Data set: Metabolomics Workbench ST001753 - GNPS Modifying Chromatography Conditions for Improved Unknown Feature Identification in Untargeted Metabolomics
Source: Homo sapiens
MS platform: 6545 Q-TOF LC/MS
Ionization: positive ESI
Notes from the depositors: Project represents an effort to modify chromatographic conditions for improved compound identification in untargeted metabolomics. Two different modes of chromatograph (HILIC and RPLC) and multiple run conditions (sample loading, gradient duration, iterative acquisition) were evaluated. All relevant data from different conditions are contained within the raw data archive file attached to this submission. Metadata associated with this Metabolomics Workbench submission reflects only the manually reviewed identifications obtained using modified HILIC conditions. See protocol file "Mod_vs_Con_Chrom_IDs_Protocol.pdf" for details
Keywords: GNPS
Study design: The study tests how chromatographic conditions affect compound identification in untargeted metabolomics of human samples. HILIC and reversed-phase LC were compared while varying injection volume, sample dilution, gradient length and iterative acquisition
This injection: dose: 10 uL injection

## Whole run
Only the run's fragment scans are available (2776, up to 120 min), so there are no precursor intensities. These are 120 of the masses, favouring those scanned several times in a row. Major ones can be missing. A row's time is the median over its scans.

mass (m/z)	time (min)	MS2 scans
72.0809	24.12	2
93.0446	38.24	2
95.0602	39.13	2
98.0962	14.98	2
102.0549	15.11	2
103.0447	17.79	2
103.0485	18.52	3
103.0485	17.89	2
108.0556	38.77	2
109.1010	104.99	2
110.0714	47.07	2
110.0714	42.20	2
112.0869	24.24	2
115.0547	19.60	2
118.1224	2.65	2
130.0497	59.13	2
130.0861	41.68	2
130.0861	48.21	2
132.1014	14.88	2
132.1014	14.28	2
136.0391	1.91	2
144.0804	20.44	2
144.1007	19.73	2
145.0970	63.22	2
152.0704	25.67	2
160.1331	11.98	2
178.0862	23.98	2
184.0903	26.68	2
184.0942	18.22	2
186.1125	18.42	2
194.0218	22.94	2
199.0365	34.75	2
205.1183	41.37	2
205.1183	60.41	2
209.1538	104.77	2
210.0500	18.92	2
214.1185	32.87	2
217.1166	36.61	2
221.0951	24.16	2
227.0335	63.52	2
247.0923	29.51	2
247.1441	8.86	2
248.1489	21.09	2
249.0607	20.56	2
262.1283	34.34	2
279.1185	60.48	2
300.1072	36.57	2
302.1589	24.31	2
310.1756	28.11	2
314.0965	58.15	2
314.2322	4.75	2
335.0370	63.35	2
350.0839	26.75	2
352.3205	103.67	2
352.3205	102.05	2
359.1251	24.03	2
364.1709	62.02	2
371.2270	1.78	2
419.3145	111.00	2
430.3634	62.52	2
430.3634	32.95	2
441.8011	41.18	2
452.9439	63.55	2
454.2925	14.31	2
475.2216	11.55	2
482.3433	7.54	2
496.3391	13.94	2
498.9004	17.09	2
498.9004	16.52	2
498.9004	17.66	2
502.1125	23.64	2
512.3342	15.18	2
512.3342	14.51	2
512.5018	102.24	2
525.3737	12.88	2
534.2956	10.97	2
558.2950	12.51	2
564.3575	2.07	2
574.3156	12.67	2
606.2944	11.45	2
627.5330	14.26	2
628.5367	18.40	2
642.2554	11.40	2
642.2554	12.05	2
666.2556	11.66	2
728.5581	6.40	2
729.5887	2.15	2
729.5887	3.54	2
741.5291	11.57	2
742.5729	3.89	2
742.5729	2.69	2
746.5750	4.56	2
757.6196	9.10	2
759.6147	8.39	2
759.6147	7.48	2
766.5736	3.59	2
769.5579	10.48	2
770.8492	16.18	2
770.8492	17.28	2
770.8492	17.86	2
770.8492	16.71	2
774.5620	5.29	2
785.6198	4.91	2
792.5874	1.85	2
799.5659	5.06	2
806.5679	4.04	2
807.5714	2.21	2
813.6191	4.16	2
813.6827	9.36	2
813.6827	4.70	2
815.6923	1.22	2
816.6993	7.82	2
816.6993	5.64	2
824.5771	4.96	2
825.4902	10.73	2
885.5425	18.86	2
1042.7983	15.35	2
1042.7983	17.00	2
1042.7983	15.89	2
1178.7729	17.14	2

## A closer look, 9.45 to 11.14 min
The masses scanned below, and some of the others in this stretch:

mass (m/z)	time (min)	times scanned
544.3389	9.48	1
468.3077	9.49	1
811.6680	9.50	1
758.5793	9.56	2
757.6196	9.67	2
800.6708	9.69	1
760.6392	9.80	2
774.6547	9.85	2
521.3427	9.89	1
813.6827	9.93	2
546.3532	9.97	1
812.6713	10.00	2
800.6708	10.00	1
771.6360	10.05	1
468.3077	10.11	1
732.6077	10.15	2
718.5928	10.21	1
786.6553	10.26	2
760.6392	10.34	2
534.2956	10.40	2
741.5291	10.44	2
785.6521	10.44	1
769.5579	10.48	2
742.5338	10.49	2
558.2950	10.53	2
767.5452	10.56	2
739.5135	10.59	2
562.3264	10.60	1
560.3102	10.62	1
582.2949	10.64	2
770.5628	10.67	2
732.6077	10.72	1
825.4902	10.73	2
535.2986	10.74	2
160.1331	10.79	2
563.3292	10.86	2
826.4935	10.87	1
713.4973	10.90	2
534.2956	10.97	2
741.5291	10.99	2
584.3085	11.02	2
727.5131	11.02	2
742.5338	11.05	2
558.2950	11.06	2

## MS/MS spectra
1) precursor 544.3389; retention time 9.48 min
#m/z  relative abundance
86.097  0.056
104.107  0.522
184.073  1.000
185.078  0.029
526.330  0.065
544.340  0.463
[M+H]+ of LPC 20:4, C28H50NO7P (rule-based lipid annotation).
Peak assignments: 86.097 C5H12N+; 104.107 C5H14NO+; 184.073 C5H15NO4P+; 526.330 C28H49NO6P+ (H2O lost); 544.340 C28H51NO7P+ precursor

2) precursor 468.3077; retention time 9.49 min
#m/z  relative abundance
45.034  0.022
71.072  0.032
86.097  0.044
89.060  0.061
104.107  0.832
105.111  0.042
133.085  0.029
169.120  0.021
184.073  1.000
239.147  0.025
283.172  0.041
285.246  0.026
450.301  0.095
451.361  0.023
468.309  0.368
Fragments are those of a lysophosphatidylcholine. Mass fits LPC 14:0, C22H46NO7P, as [M+H]+.
Peak assignments: 86.097 C5H12N+; 89.060 C4H9O2+; 104.107 C5H14NO+; 184.073 C5H15NO4P+; 468.309 C22H47NO7P+ precursor

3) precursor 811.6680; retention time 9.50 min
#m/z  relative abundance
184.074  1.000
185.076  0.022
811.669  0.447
Likely formula C47H91N2O6P ([M+H]+, ion C47H92N2O6P+). Estimated probability 0.90. Class: Sphingolipids.
Peak assignments: 184.074 C5H15NO4P+; 811.669 C47H92N2O6P+ precursor

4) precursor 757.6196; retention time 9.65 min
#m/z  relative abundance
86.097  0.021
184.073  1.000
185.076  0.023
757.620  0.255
Lipid SM 38:2;O2 (C43H85N2O6P, [M+H]+); chains and positions are not fixed. Estimated probability 0.93.
Peak assignments: 184.073 C5H15NO4P+; 757.620 C43H86N2O6P+ precursor

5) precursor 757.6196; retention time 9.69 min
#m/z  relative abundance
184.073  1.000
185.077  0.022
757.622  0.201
Lipid SM 38:2;O2 (C43H85N2O6P, [M+H]+); chains and positions are not fixed. Estimated probability 0.93.
Peak assignments: 184.073 C5H15NO4P+; 757.622 C43H86N2O6P+ precursor

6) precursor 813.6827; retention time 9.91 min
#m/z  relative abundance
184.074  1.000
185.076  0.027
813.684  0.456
Likely formula C47H93N2O6P ([M+H]+, ion C47H94N2O6P+). Estimated probability 0.97. Class: Sphingolipids.
Peak assignments: 184.074 C5H15NO4P+; 813.684 C47H94N2O6P+ precursor

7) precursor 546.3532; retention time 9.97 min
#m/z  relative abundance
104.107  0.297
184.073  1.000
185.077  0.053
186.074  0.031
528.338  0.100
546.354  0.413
Fragments are those of a lysophosphatidylcholine. Mass fits LPC 20:3, C28H52NO7P, as [M+H]+. The chain is known only by its carbons and double bonds.
Peak assignments: 104.107 C5H14NO+; 184.073 C5H15NO4P+; 546.354 C28H53NO7P+ precursor

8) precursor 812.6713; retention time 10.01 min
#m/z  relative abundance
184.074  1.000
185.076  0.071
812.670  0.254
Likely the lipid SM 42:3;O2 (C47H91N2O6P, [M+H]+). What was isolated is the M+1 isotope of that ion. Estimated probability 0.90.

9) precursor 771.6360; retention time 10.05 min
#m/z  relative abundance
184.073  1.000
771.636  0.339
Likely the lipid SM 39:2;O2 (C44H87N2O6P, [M+H]+). Estimated probability 0.81.
Peak assignments: 184.073 C5H15NO4P+; 771.636 C44H88N2O6P+ precursor

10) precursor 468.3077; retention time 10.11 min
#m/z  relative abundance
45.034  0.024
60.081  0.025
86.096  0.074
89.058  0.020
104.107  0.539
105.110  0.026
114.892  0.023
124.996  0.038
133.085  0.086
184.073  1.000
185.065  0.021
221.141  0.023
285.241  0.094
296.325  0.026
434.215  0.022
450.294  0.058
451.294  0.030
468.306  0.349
Lipid: LPC 14:0 (C22H46NO7P, [M+H]+). Branching and the place of the chain on the backbone are not determined.
Peak assignments: 86.096 C5H12N+; 104.107 C5H14NO+; 133.085 C6H13O3+; 184.073 C5H15NO4P+; 285.241 C17H33O3+; 468.306 C22H47NO7P+ precursor

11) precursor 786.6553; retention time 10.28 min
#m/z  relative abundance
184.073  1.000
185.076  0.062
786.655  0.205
Likely the lipid SM 40:2;O2 (C45H89N2O6P, [M+H]+). What was isolated is the M+1 isotope of that ion. Estimated probability 0.83.

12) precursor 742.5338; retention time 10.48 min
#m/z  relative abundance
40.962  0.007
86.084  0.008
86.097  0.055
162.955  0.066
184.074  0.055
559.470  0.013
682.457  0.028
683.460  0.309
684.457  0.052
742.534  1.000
Likely formula C39H78NO8P ([M+Na]+, ion C39H78NNaO8P+). Estimated probability 0.79. Class: Glycerophospholipids.
Peak assignments: 86.097 C5H12N+; 683.460 C36H69NaO8P+ (C3H9N lost); 684.457 C35H68NNaO8P+ (C4H10 lost); 742.534 C39H78NNaO8P+ precursor

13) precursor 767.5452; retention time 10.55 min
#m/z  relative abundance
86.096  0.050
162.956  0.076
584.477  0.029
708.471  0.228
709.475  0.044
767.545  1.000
Precursor loses C3H9N to 708.471. Low-mass fragments fit 86.096 C5H12N+. Possible markers: 86.096 (leucine or isoleucine immonium). Formula: undetermined. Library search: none.

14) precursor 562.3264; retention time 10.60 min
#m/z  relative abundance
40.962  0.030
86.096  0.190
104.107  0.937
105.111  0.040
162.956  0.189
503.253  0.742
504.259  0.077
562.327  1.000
Likely the lipid LPC 18:0 (C26H54NO7P, [M+K]+). Estimated probability 0.78.
Peak assignments: 86.096 C5H12N+; 104.107 C5H14NO+; 162.956 C2H5KO4P+; 503.253 C23H45KO7P+ (C3H9N lost); 562.327 C26H54KNO7P+ precursor

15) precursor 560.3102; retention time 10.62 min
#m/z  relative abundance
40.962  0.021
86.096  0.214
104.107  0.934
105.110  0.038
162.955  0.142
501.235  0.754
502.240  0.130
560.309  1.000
Likely the lipid LPC 18:1 (C26H52NO7P, [M+K]+). Estimated probability 0.87.
Peak assignments: 86.096 C5H12N+; 104.107 C5H14NO+; 162.955 C2H5KO4P+; 501.235 C23H43KO7P+ (C3H9N lost); 560.309 C26H52KNO7P+ precursor

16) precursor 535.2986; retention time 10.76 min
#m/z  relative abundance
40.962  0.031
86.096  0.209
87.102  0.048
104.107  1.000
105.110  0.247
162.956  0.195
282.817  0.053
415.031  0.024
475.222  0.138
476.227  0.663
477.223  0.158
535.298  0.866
A weak lead: LPC 16:0, C24H50NO7P, [M+K]+. What was isolated is the M+1 isotope of that ion. Estimated probability 0.54.

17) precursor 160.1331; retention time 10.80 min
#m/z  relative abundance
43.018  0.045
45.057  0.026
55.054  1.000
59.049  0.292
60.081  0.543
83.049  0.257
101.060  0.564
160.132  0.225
The ion is C8H18NO2+. Estimated probability 1.00.
Peak assignments: 43.018 C2H3O+; 55.054 C4H7+; 59.049 C3H7O+; 60.081 C3H10N+; 83.049 C5H7O+; 101.060 C5H9O2+ (C3H9N lost); 160.132 C8H18NO2+ precursor

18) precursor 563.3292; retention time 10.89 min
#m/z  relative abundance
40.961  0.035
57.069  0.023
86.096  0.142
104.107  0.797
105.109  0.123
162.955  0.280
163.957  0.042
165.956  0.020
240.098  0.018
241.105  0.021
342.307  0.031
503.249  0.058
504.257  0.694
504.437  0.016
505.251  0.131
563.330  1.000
Tentative composition C26H54KNO7P+. What was isolated is the M+1 isotope of that ion. Estimated probability 0.62.

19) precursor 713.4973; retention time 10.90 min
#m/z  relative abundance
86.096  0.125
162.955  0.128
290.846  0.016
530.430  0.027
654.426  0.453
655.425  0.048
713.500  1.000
Precursor loses C3H9N to 654.426. Low-mass fragments fit 86.096 C5H12N+. Possible markers: 86.096 (leucine or isoleucine immonium). Formula: undetermined. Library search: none.

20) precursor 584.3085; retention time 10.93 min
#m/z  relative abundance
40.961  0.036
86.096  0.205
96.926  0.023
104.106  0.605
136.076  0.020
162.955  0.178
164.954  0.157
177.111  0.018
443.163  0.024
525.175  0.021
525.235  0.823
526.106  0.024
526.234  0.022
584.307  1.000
Precursor loses C3H9N to 525.235. Low-mass fragments fit 104.106 C5H14NO+, 86.096 C5H12N+. Possible markers: 104.106 (choline), 86.096 (leucine or isoleucine immonium). Formula: undetermined. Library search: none.

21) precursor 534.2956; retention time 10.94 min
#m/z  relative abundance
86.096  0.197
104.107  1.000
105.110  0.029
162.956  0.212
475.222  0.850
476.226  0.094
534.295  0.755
Likely the lipid LPC 16:0 (C24H50NO7P, [M+K]+). Estimated probability 0.81.
Peak assignments: 86.096 C5H12N+; 104.107 C5H14NO+; 162.956 C2H5KO4P+; 475.222 C21H41KO7P+ (C3H9N lost); 534.295 C24H50KNO7P+ precursor

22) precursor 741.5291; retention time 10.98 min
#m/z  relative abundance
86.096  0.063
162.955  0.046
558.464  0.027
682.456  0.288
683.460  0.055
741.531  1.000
Precursor loses C3H9N to 682.456. Low-mass fragments fit 86.096 C5H12N+. Possible markers: 86.096 (leucine or isoleucine immonium). Formula: undetermined. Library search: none.

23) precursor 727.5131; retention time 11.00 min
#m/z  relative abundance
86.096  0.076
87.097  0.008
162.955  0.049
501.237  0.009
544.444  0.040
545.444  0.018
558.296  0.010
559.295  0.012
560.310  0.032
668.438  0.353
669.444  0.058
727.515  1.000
Precursor loses C3H9N to 668.438. Low-mass fragments fit 86.096 C5H12N+. Possible markers: 86.096 (leucine or isoleucine immonium). Formula: undetermined. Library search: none.

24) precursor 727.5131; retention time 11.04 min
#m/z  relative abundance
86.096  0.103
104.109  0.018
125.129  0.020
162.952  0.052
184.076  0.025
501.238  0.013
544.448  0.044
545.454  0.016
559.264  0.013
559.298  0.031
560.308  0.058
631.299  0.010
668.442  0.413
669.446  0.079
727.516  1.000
Precursor loses C3H9N to 668.442. Low-mass fragments fit 86.096 C5H12N+. Formula: undetermined. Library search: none.

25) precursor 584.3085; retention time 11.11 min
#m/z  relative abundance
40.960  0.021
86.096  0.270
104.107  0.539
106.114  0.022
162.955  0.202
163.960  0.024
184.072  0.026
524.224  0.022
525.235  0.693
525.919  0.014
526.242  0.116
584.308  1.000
Precursor loses C3H9N to 525.235. Low-mass fragments fit 104.107 C5H14NO+, 86.096 C5H12N+. Possible markers: 104.107 (choline). Formula: undetermined. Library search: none.

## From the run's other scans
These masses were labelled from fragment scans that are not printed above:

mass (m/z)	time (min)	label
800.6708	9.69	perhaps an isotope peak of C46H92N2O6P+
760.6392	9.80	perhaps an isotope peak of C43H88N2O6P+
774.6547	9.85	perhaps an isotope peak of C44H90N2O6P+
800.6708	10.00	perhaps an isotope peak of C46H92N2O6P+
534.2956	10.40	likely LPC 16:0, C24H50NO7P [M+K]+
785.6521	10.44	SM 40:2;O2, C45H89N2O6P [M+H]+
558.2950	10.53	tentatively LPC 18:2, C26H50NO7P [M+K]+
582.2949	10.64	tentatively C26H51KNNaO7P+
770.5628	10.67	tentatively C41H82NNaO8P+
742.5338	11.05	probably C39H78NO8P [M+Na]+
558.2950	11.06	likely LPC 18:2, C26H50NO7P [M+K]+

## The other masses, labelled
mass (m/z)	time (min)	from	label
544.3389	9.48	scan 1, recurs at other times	LPC 20:4, C28H50NO7P [M+H]+ (perhaps background, or a peak's tail)
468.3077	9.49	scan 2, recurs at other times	LPC 14:0, C22H46NO7P [M+H]+ (perhaps background, or a peak's tail)
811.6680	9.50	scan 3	probably C47H91N2O6P [M+H]+
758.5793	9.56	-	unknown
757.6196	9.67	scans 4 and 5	SM 38:2;O2, C43H85N2O6P [M+H]+
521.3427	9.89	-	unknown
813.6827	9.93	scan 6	probably C47H93N2O6P [M+H]+
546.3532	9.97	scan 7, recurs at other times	LPC 20:3, C28H52NO7P [M+H]+ (perhaps background, or a peak's tail)
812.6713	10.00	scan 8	perhaps an isotope peak of C47H92N2O6P+
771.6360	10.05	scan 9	likely SM 39:2;O2, C44H87N2O6P [M+H]+
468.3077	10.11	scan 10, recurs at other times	LPC 14:0, C22H46NO7P [M+H]+ (perhaps background, or a peak's tail)
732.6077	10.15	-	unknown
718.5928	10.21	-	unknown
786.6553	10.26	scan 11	perhaps an isotope peak of C45H90N2O6P+
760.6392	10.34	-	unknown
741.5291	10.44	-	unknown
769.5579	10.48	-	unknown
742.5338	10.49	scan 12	probably C39H78NO8P [M+Na]+
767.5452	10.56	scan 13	unknown
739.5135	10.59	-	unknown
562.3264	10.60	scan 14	likely LPC 18:0, C26H54NO7P [M+K]+
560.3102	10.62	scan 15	likely LPC 18:1, C26H52NO7P [M+K]+
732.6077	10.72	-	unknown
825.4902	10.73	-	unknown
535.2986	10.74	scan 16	perhaps an isotope peak of C24H50KNO7P+
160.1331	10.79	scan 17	C8H18NO2+
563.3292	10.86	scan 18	perhaps an isotope peak of C26H54KNO7P+
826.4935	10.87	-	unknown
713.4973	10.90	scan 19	unknown
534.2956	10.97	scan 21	likely LPC 16:0, C24H50NO7P [M+K]+
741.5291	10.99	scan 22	unknown
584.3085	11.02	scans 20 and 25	unknown
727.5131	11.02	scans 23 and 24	unknown